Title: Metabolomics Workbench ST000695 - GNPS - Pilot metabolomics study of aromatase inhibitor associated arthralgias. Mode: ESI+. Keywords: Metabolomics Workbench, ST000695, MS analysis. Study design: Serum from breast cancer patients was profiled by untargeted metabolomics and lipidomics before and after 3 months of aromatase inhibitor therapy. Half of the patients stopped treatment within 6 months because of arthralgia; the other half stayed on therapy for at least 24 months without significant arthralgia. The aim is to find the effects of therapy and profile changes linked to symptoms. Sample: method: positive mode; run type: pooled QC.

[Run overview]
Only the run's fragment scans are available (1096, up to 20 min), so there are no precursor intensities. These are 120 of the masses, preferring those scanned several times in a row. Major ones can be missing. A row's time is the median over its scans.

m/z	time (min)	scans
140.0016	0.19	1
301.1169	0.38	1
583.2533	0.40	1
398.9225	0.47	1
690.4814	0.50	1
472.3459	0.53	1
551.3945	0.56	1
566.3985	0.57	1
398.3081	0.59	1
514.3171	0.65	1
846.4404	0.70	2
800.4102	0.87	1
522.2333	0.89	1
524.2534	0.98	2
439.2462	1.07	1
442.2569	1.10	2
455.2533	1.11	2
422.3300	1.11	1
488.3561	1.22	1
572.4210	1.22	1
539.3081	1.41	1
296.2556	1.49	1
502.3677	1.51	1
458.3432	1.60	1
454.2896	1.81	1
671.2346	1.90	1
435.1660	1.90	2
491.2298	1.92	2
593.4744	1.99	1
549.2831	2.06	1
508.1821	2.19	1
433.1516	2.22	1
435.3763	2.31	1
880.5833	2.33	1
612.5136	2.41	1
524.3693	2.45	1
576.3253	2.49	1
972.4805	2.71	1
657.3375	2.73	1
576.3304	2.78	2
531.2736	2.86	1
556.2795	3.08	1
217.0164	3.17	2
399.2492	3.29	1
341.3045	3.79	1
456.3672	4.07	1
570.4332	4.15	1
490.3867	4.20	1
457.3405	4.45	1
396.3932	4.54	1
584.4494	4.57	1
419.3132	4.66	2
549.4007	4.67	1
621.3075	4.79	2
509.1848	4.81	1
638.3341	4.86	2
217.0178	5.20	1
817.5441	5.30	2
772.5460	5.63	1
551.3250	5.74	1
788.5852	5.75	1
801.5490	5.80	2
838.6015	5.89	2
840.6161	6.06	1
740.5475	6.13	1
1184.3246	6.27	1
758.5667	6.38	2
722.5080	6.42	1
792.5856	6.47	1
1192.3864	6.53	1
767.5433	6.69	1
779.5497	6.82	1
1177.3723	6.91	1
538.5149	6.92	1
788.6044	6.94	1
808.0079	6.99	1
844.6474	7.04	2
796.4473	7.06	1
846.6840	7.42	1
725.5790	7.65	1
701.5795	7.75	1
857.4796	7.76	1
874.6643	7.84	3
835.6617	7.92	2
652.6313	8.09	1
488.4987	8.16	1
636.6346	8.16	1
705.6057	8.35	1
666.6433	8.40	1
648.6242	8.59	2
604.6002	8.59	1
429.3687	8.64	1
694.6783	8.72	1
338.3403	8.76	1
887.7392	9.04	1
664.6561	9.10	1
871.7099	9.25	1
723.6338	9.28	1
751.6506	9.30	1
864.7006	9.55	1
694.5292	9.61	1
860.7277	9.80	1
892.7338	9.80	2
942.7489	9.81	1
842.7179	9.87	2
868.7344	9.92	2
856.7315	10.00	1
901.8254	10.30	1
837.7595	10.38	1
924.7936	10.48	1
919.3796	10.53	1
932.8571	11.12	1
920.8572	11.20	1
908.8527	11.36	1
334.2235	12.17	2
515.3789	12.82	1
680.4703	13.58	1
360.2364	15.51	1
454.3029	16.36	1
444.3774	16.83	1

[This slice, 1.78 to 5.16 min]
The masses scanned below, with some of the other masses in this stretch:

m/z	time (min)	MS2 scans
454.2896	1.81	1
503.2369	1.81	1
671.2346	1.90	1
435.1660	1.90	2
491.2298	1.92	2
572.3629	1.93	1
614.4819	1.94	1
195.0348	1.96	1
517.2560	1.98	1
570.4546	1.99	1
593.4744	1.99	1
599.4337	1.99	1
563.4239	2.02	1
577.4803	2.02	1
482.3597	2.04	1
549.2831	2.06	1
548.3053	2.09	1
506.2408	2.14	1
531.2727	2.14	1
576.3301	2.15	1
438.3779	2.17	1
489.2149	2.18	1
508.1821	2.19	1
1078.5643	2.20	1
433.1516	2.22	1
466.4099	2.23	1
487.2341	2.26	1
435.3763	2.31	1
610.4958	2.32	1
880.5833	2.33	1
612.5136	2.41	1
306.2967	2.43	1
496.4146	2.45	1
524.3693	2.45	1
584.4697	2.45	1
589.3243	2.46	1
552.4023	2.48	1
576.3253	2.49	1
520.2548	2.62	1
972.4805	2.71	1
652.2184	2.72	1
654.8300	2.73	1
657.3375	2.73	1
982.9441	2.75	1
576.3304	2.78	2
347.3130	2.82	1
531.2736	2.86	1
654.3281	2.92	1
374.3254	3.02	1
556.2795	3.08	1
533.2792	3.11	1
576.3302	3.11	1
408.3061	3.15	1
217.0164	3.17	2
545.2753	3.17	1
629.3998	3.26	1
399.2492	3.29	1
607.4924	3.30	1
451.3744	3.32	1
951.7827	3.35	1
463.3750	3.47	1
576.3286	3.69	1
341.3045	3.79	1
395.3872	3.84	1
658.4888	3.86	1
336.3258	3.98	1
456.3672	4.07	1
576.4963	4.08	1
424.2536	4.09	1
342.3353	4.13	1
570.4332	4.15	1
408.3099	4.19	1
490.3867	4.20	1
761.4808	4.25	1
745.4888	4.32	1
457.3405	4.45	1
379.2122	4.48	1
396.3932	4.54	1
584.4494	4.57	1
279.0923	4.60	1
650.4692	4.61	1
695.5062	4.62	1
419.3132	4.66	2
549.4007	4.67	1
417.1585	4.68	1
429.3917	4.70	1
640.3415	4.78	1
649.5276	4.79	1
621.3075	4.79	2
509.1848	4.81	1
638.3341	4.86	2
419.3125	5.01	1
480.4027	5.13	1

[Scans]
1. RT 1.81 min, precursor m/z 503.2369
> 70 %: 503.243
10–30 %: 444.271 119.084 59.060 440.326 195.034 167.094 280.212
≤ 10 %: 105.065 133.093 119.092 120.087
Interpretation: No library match. Formula: undetermined. Low-mass fragments fit 105.065 C3H9N2O2+, 59.060 C2H7N2+.

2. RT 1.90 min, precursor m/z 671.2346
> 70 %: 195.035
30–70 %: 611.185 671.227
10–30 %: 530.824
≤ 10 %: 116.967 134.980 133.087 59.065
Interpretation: Formula C35H37F3N2O6S ([M+H]+), rings plus double bonds: 17. No structure assigned.
Peak formulas, by exact mass: 611.185 = C32H30F3N2O5S+ (C3H8O lost)

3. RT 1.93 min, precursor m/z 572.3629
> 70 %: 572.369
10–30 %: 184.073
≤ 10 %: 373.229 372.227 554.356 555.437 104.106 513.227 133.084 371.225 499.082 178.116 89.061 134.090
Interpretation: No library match. Formula: undetermined. Neutral losses: H2O to 554.356. Low-mass fragments fit 104.106 C5H14NO+, 89.061 C4H9O2+. Commonly read as 104.106 (choline), though other structures fit.

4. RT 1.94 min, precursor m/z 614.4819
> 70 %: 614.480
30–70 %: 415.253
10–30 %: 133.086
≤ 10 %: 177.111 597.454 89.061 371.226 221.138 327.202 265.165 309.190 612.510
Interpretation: C31H68NO10+; most likely C31H64O10 as [M+NH4]+. No structure assigned.
Possible structures for C31H64O10 [M+NH4]+ (probability): CCCCCCCCCCCCCOCCOCCOCCOCCOCCOCCOCCOCCOCCO 0.05 | CCCCCCCC(CCCCC)OCCOCCOCCOCCOCCOCCOCCOCCOCCO 0.05 | CCCCCCCCCCCC(C)OCCOCCOCCOCCOCCOCCOCCOCCOCCO (in silico) 0.03 | not listed 0.87
Peak formulas, by exact mass: 614.480 = precursor | 597.454 = C31H65O10+ (NH3 lost) | 415.253 = C18H39O10+ | 371.226 = C16H35O9+ | 221.138 = C10H21O5+ | 177.111 = C8H17O4+ | 133.086 = C6H13O3+ | 89.061 = C4H9O2+

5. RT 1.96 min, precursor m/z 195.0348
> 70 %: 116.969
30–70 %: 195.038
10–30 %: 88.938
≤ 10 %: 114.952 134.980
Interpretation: Reads as inorganic or metal-containing ion.

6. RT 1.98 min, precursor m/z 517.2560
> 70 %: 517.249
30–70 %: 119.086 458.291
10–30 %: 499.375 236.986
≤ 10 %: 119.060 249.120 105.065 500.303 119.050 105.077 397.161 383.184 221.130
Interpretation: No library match. Formula: undetermined. Low-mass fragments fit 119.086 C9H11+, 105.065 C3H9N2O2+.

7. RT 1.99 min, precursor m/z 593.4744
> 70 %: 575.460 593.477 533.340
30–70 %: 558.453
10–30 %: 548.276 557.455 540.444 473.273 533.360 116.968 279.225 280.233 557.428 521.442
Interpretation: Best ion formula, uncertain: C36H65O6+.

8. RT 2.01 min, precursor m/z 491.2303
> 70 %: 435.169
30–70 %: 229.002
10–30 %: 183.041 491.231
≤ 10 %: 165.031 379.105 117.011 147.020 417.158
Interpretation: Best ion formula, uncertain: C23H41O7P2+. Class: Benzene and substituted derivatives.
Peak formulas, by exact mass: 491.231 = precursor | 435.169 = C19H33O7P2+ (C4H8 lost) | 379.105 = C15H25O7P2+ | 229.002 = C5H11O6P2+ | 165.031 = C5H10O4P+ | 147.020 = C5H8O3P+

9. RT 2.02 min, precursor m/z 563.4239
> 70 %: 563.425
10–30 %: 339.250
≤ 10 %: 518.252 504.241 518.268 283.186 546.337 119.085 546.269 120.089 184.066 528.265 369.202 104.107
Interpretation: Best ion formula, uncertain: C32H60NaO6+. This ion alone may not settle the call.

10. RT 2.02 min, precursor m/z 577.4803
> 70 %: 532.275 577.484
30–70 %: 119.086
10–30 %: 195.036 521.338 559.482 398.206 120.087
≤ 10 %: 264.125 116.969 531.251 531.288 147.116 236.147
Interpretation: Best ion formula, uncertain: C36H65O5+.

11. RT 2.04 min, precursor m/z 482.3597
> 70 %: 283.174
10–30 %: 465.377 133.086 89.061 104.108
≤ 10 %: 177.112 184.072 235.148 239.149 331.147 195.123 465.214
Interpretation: Best ion formula, uncertain: C24H53NO6P+.

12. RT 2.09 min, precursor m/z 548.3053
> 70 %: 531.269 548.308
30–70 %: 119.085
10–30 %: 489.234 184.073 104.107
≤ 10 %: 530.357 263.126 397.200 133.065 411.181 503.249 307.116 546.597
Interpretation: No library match. Formula: undetermined. Neutral losses: C3H9N to 489.234. Low-mass fragments fit 119.085 C9H11+, 104.107 C5H14NO+.

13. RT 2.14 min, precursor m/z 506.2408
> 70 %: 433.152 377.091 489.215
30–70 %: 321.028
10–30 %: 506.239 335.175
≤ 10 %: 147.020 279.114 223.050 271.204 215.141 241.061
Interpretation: C23H42NO7P2+; most likely C23H38O7P2 as [M+NH4]+. No structure assigned.
Possible structures for C23H38O7P2 [M+NH4]+ (probability): CC(C)(C)c1cc(C(C)(C)C)c(OP2OCC3(CO2)COP(=O)(O)OC3)c(C(C)(C)C)c1 (in silico) 0.18 | not listed 0.82
Peak formulas, by exact mass: 506.239 = precursor | 489.215 = C23H39O7P2+ (NH3 lost) | 433.152 = C19H31O7P2+ (C4H11N lost) | 377.091 = C15H23O7P2+ | 335.175 = C12H33O6P2+ | 321.028 = C11H15O7P2+ | 147.020 = C5H8O3P+

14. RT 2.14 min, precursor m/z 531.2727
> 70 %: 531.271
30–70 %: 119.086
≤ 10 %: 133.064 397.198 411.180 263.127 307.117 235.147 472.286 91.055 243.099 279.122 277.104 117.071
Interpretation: Best ion formula, uncertain: C33H39O6+. This ion alone may not settle the call.
Peak formulas, by exact mass: 531.271 = precursor | 411.180 = C24H27O6+ | 307.117 = C16H19O6+ | 263.127 = C15H19O4+ | 235.147 = C18H19+ | 133.064 = C9H9O+ | 119.086 = C9H11+

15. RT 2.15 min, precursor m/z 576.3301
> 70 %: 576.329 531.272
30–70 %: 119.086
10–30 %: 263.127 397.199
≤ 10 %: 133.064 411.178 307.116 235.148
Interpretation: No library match. Formula candidates: C35H46NO6+, score 0.18. Low-mass fragments fit 119.086 C9H11+.

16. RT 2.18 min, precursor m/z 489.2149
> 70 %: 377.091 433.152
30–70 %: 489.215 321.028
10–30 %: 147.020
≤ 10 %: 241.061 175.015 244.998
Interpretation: Appears at about the same time as scan 13, and the two masses fit one molecule, C23H38O7P2, as [M+NH4]+ there and [M+H]+ here. The ion is then C23H39O7P2+.
Peak formulas, by exact mass: 489.215 = precursor | 433.152 = C19H31O7P2+ (C4H8 lost) | 377.091 = C15H23O7P2+ | 321.028 = C11H15O7P2+ | 147.020 = C5H8O3P+

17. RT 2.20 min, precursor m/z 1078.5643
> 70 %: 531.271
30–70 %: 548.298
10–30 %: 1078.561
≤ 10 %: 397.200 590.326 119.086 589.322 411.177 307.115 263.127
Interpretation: Best ion formula, uncertain: C66H80NO12+. This ion alone may not settle the call. Much of the strong signal is not assigned to this ion.

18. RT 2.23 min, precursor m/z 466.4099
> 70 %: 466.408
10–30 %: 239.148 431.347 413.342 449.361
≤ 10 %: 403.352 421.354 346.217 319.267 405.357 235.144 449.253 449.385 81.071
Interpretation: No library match. Formula: undetermined. Neutral losses: C2H7N to 421.354. Low-mass fragments fit 81.071 C6H9+.

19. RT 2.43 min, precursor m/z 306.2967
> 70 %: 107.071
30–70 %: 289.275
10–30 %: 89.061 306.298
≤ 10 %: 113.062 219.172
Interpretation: C17H40NO3+; most likely C17H36O3 as [M+NH4]+. No structure assigned. Class: Organooxygen compounds.
Possible structures for C17H36O3 [M+NH4]+ (probability): 2-(2-tridecoxyethoxy)ethanol, CCCCCCCCCCCCCOCCOCCO 0.44 | 2-[2-(11-methyldodecoxy)ethoxy]ethanol, CC(C)CCCCCCCCCCOCCOCCO 0.03 | not listed 0.53
Peak formulas, by exact mass: 306.298 = precursor | 289.275 = C17H37O3+ (NH3 lost) | 107.071 = C4H11O3+

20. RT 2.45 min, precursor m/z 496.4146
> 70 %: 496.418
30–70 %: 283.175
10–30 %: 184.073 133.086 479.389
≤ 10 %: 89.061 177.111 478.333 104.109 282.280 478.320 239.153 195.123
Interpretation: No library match. Formula: undetermined. Neutral losses: NH3 to 479.389. Low-mass fragments fit 89.061 C4H9O2+.

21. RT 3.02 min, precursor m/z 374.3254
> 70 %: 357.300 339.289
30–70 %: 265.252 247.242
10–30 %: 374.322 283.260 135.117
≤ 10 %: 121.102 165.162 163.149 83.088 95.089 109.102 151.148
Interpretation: Lipid MG 18:1 (C21H40O4, [M+NH4]+); chains and positions are not fixed.
Peak formulas, by exact mass: 374.322 = precursor | 357.300 = C21H41O4+ (NH3 lost) | 339.289 = C21H39O3+ (H2O + NH3 lost) | 265.252 = C18H33O+ | 247.242 = C18H31+ | 163.149 = C12H19+ | 135.117 = C10H15+ | 121.102 = C9H13+ | 109.102 = C8H13+

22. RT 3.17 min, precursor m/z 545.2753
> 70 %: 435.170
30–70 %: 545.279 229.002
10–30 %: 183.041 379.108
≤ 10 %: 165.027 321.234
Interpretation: Formula C34H35F3N2O ([M+H]+), rings plus double bonds: 17. No structure assigned.
Peak formulas, by exact mass: 545.279 = precursor | 435.170 = C26H22F3N2O+ | 379.108 = C22H14F3N2O+ | 183.041 = C10H6F3+

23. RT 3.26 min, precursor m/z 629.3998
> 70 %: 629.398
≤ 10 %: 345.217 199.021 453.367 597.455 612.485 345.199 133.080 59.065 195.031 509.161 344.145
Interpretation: Best ion formula, uncertain: C35H58NaO8+.
Peak formulas, by exact mass: 629.398 = precursor | 199.021 = C6H8NaO6+

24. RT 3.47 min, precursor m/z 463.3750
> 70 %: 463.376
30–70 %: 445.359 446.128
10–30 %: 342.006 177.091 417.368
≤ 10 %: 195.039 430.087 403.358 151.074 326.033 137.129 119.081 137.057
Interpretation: The ion is C29H51O4+. A better scan would help confirm this.

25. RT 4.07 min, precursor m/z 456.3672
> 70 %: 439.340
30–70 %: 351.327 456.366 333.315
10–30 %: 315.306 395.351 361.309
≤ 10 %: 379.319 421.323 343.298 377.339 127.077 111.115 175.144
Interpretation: C26H50NO5+; most likely C26H46O5 as [M+NH4]+. No structure assigned. Class: Fatty Acyls.
Possible structures for C26H46O5 [M+NH4]+ (probability): CCCCCCCCCCCCCCCCCC=C1CC(CO)(COC(C)=O)OC1=O 0.46 | not listed 0.54
Peak formulas, by exact mass: 456.366 = precursor | 439.340 = C26H47O5+ (NH3 lost) | 395.351 = C25H47O3+ (CH3NO2 lost) | 379.319 = C24H43O3+ (C2H7NO2 lost) | 377.339 = C25H45O2+ (CH5NO3 lost) | 361.309 = C24H41O2+ | 351.327 = C23H43O2+ | 343.298 = C24H39O+ | 333.315 = C23H41O+ | 315.306 = C23H39+

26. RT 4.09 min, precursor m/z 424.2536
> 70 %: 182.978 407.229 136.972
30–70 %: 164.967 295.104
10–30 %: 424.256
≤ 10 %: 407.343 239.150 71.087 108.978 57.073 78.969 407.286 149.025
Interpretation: C20H42NO4S2+; most likely C20H38O4S2 as [M+NH4]+. No structure assigned.
Possible structures for C20H38O4S2 [M+NH4]+ (probability): CCCCC(CC)COC(=O)CSSCC(=O)OCC(CC)CCCC 0.29 | CC(C)CCCCCOC(=O)CSSCC(=O)OCCCCCC(C)C 0.14 | octyl 2-[(2-octoxy-2-oxoethyl)disulfanyl]acetate, CCCCCCCCOC(=O)CSSCC(=O)OCCCCCCCC 0.07 | CCCCC(C)CCOC(=O)CSSCC(=O)OCCC(C)CCCC 0.04 | CC(C)CCC(C)COC(=O)CSSCC(=O)OCC(C)CCC(C)C 0.03 | not listed 0.43
Peak formulas, by exact mass: 424.256 = precursor | 407.229 = C20H39O4S2+ (NH3 lost) | 295.104 = C12H23O4S2+ | 182.978 = C4H7O4S2+ | 164.967 = C4H5O3S2+ | 136.972 = C3H5O2S2+ | 108.978 = C2H5OS2+

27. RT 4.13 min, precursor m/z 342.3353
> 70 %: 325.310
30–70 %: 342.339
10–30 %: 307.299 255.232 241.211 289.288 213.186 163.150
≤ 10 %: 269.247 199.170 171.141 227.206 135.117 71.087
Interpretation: The ion is C21H44NO2+.
Possible structures for C21H40O2 [M+NH4]+ (probability): 10-[(1R,2S)-2-octylcyclopropyl]decanoic acid, CCCCCCCCC1CC1CCCCCCCCCC(=O)O 0.10 | not listed 0.90
Peak formulas, by exact mass: 342.339 = precursor | 325.310 = C21H41O2+ (NH3 lost) | 307.299 = C21H39O+ (H2O + NH3 lost) | 289.288 = C21H37+ (2 H2O + NH3 lost) | 269.247 = C17H33O2+ (C4H11N lost) | 255.232 = C16H31O2+ (C5H13N lost) | 213.186 = C13H25O2+ | 199.170 = C12H23O2+ | 135.117 = C10H15+

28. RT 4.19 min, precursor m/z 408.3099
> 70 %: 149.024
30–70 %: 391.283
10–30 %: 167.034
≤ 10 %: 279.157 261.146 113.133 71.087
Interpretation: C24H42NO4+; most likely C24H38O4 as [M+NH4]+. No structure assigned. Class: Benzene and substituted derivatives.
Possible structures for C24H38O4 [M+NH4]+ (probability): Bis(2-ethylhexyl) terephthalate, CCCCC(CC)COC(=O)c1ccc(C(=O)OCC(CC)CCCC)cc1 0.43 | bis(2-ethylhexyl) benzene-1,3-dicarboxylate, CCCCC(CC)COC(=O)c1cccc(C(=O)OCC(CC)CCCC)c1 0.05 | not listed 0.52
Peak formulas, by exact mass: 391.283 = C24H39O4+ (NH3 lost) | 279.157 = C16H23O4+ | 167.034 = C8H7O4+ | 149.024 = C8H5O3+

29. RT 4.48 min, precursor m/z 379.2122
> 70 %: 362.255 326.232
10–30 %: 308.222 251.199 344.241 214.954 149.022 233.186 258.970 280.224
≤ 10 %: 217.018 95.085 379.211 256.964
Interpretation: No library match. Formula: undetermined.

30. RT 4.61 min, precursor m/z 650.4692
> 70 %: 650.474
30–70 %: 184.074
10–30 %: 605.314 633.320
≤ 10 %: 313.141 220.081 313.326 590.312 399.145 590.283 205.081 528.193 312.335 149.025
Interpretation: PC 26:0, C34H68NO8P, [M+H]+; phosphatidylcholine by its class-specific fragments.
Peak formulas, by exact mass: 650.474 = precursor | 184.074 = C5H15NO4P+

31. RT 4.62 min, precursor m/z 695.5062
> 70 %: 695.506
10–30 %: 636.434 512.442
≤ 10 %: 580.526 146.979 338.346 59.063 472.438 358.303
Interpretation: C37H73N2NaO6P+; most likely C37H73N2O6P as [M+Na]+. No structure assigned. Class: Sphingolipids.
Peak formulas, by exact mass: 695.506 = precursor | 636.434 = C34H64NNaO6P+ (C3H9N lost) | 512.442 = C32H59NNaO2+

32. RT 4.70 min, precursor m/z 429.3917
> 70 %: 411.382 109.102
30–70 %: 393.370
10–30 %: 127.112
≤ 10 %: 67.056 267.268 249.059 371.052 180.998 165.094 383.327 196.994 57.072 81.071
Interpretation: C26H53O4+; most likely C26H52O4 as [M+H]+. No structure assigned. Class: Fatty Acyls.
Peak formulas, by exact mass: 411.382 = C26H51O3+ (H2O lost) | 393.370 = C26H49O2+ (2 H2O lost) | 267.268 = C18H35O+ | 127.112 = C8H15O+ | 109.102 = C8H13+

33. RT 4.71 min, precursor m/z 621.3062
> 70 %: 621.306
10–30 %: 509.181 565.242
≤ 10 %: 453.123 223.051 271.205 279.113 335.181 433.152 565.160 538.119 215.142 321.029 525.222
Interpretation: C33H51O7P2+; most likely C33H50O7P2 as [M+H]+. No structure assigned.

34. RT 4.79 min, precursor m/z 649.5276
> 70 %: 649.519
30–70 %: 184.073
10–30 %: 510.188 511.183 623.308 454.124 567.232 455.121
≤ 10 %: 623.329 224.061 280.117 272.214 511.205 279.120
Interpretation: Fragments are those of a sphingomyelin. Mass fits SM 30:0;O2, C35H73N2O6P, as [M+H]+.
Peak formulas, by exact mass: 184.073 = C5H15NO4P+

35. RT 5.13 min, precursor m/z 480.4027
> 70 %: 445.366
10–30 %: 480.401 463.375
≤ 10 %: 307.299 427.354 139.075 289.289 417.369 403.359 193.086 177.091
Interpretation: C29H54NO4+; most likely C29H50O4 as [M+NH4]+. No structure assigned.
Possible structures for C29H50O4 [M+NH4]+ (probability): Alpha-Tocospiro A, CC(=O)C1(O)C(C)=C(C)C(=O)C12CCC(C)(CCCC(C)CCCC(C)CCCC(C)C)O2 0.19 | CC1=C(C)C(=O)C2(CCC(C)(O)CCCC(C)CCCC(C)CCCC(C)C)OC2(C)C1=O 0.12 | CC(=O)C12OC(C)(CCCC(C)CCCC(C)CCCC(C)C)CCC1(O)C(=O)C(C)=C2C 0.07 | not listed 0.62
Peak formulas, by exact mass: 480.401 = precursor | 445.366 = C29H49O3+ (H2O + NH3 lost) | 427.354 = C29H47O2+ (2 H2O + NH3 lost) | 307.299 = C21H39O+ | 289.289 = C21H37+ | 139.075 = C8H11O2+

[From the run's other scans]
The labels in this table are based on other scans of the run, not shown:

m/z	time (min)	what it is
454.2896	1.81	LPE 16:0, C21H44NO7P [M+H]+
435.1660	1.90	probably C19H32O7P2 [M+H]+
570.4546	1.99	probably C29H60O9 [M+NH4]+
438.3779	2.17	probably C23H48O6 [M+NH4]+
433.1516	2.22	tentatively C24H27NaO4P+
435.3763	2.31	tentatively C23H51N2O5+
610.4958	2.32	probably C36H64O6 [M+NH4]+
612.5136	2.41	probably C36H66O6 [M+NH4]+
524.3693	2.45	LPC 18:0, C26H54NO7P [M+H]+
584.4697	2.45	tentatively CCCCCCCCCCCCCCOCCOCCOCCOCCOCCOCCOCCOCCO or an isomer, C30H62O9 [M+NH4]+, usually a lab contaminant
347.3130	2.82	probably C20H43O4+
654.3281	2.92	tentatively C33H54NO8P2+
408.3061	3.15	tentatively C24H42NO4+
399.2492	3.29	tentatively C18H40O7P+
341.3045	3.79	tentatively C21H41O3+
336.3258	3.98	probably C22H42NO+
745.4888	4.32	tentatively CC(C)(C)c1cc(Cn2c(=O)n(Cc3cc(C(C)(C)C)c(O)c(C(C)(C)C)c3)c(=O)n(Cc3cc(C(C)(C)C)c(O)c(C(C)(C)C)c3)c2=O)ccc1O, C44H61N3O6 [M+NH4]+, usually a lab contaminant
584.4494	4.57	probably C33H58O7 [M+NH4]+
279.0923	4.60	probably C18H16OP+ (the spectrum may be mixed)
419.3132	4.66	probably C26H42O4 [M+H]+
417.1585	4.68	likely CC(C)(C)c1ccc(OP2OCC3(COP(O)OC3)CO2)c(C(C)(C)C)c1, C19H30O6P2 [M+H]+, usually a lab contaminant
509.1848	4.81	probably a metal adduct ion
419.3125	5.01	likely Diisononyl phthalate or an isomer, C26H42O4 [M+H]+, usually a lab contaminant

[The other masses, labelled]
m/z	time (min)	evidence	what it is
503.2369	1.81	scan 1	not assigned
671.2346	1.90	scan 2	probably C35H37F3N2O6S [M+H]+
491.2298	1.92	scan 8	tentatively C23H41O7P2+
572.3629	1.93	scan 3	not assigned
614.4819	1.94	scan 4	probably C31H64O10 [M+NH4]+
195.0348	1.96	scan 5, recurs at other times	probably an inorganic or metal-containing ion (perhaps background, or a peak's tail)
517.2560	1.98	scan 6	not assigned
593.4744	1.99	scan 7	tentatively C36H65O6+
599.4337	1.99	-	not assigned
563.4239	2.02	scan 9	tentatively C32H60NaO6+
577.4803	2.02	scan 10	tentatively C36H65O5+
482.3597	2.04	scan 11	tentatively C24H53NO6P+
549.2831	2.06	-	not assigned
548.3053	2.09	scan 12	not assigned
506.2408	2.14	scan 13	probably C23H38O7P2 [M+NH4]+
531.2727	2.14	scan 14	tentatively C33H39O6+
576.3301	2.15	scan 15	not assigned
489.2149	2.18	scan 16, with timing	probably [M+H]+ of the molecule that gives 506.2408 (C23H38O7P2)
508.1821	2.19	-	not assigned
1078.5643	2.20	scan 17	tentatively C66H80NO12+ (the spectrum may be mixed)
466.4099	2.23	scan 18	not assigned
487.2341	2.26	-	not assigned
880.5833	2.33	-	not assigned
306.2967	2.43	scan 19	probably C17H36O3 [M+NH4]+
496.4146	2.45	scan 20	not assigned
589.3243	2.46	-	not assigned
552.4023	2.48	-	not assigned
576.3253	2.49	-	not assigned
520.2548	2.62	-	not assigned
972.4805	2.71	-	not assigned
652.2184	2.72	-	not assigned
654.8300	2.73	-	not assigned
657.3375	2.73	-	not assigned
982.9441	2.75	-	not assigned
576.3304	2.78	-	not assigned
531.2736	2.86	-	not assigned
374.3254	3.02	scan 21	MG 18:1, C21H40O4 [M+NH4]+
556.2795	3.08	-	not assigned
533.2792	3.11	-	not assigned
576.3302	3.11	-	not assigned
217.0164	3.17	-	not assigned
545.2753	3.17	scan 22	probably C34H35F3N2O [M+H]+
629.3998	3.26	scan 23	tentatively C35H58NaO8+
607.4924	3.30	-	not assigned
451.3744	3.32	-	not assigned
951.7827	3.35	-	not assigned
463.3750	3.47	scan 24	probably C29H51O4+
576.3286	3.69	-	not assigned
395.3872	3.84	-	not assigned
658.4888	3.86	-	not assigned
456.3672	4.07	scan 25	probably C26H46O5 [M+NH4]+
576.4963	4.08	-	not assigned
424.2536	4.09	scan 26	probably C20H38O4S2 [M+NH4]+
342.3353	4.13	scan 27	C21H44NO2+
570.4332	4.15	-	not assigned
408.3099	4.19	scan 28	probably C24H38O4 [M+NH4]+
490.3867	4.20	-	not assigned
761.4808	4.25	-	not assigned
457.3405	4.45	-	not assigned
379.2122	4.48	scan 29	not assigned
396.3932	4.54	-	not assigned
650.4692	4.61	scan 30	PC 26:0, C34H68NO8P [M+H]+
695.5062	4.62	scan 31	probably C37H73N2O6P [M+Na]+
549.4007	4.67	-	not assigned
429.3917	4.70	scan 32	probably C26H52O4 [M+H]+
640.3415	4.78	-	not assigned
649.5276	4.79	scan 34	SM 30:0;O2, C35H73N2O6P [M+H]+
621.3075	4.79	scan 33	probably C33H50O7P2 [M+H]+
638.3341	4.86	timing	probably [M+NH4]+ of the molecule that gives 621.3075 (C33H50O7P2)
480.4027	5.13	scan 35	probably C29H50O4 [M+NH4]+

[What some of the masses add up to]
- At 2.14 min, 2 masses probably come from one molecule, C23H38O7P2: 506.2408 [M+NH4]+ and 489.2149 [M+H]+.
- At 4.79 min, 2 masses probably come from one molecule, C33H50O7P2: 621.3075 [M+H]+ and 638.3341 [M+NH4]+.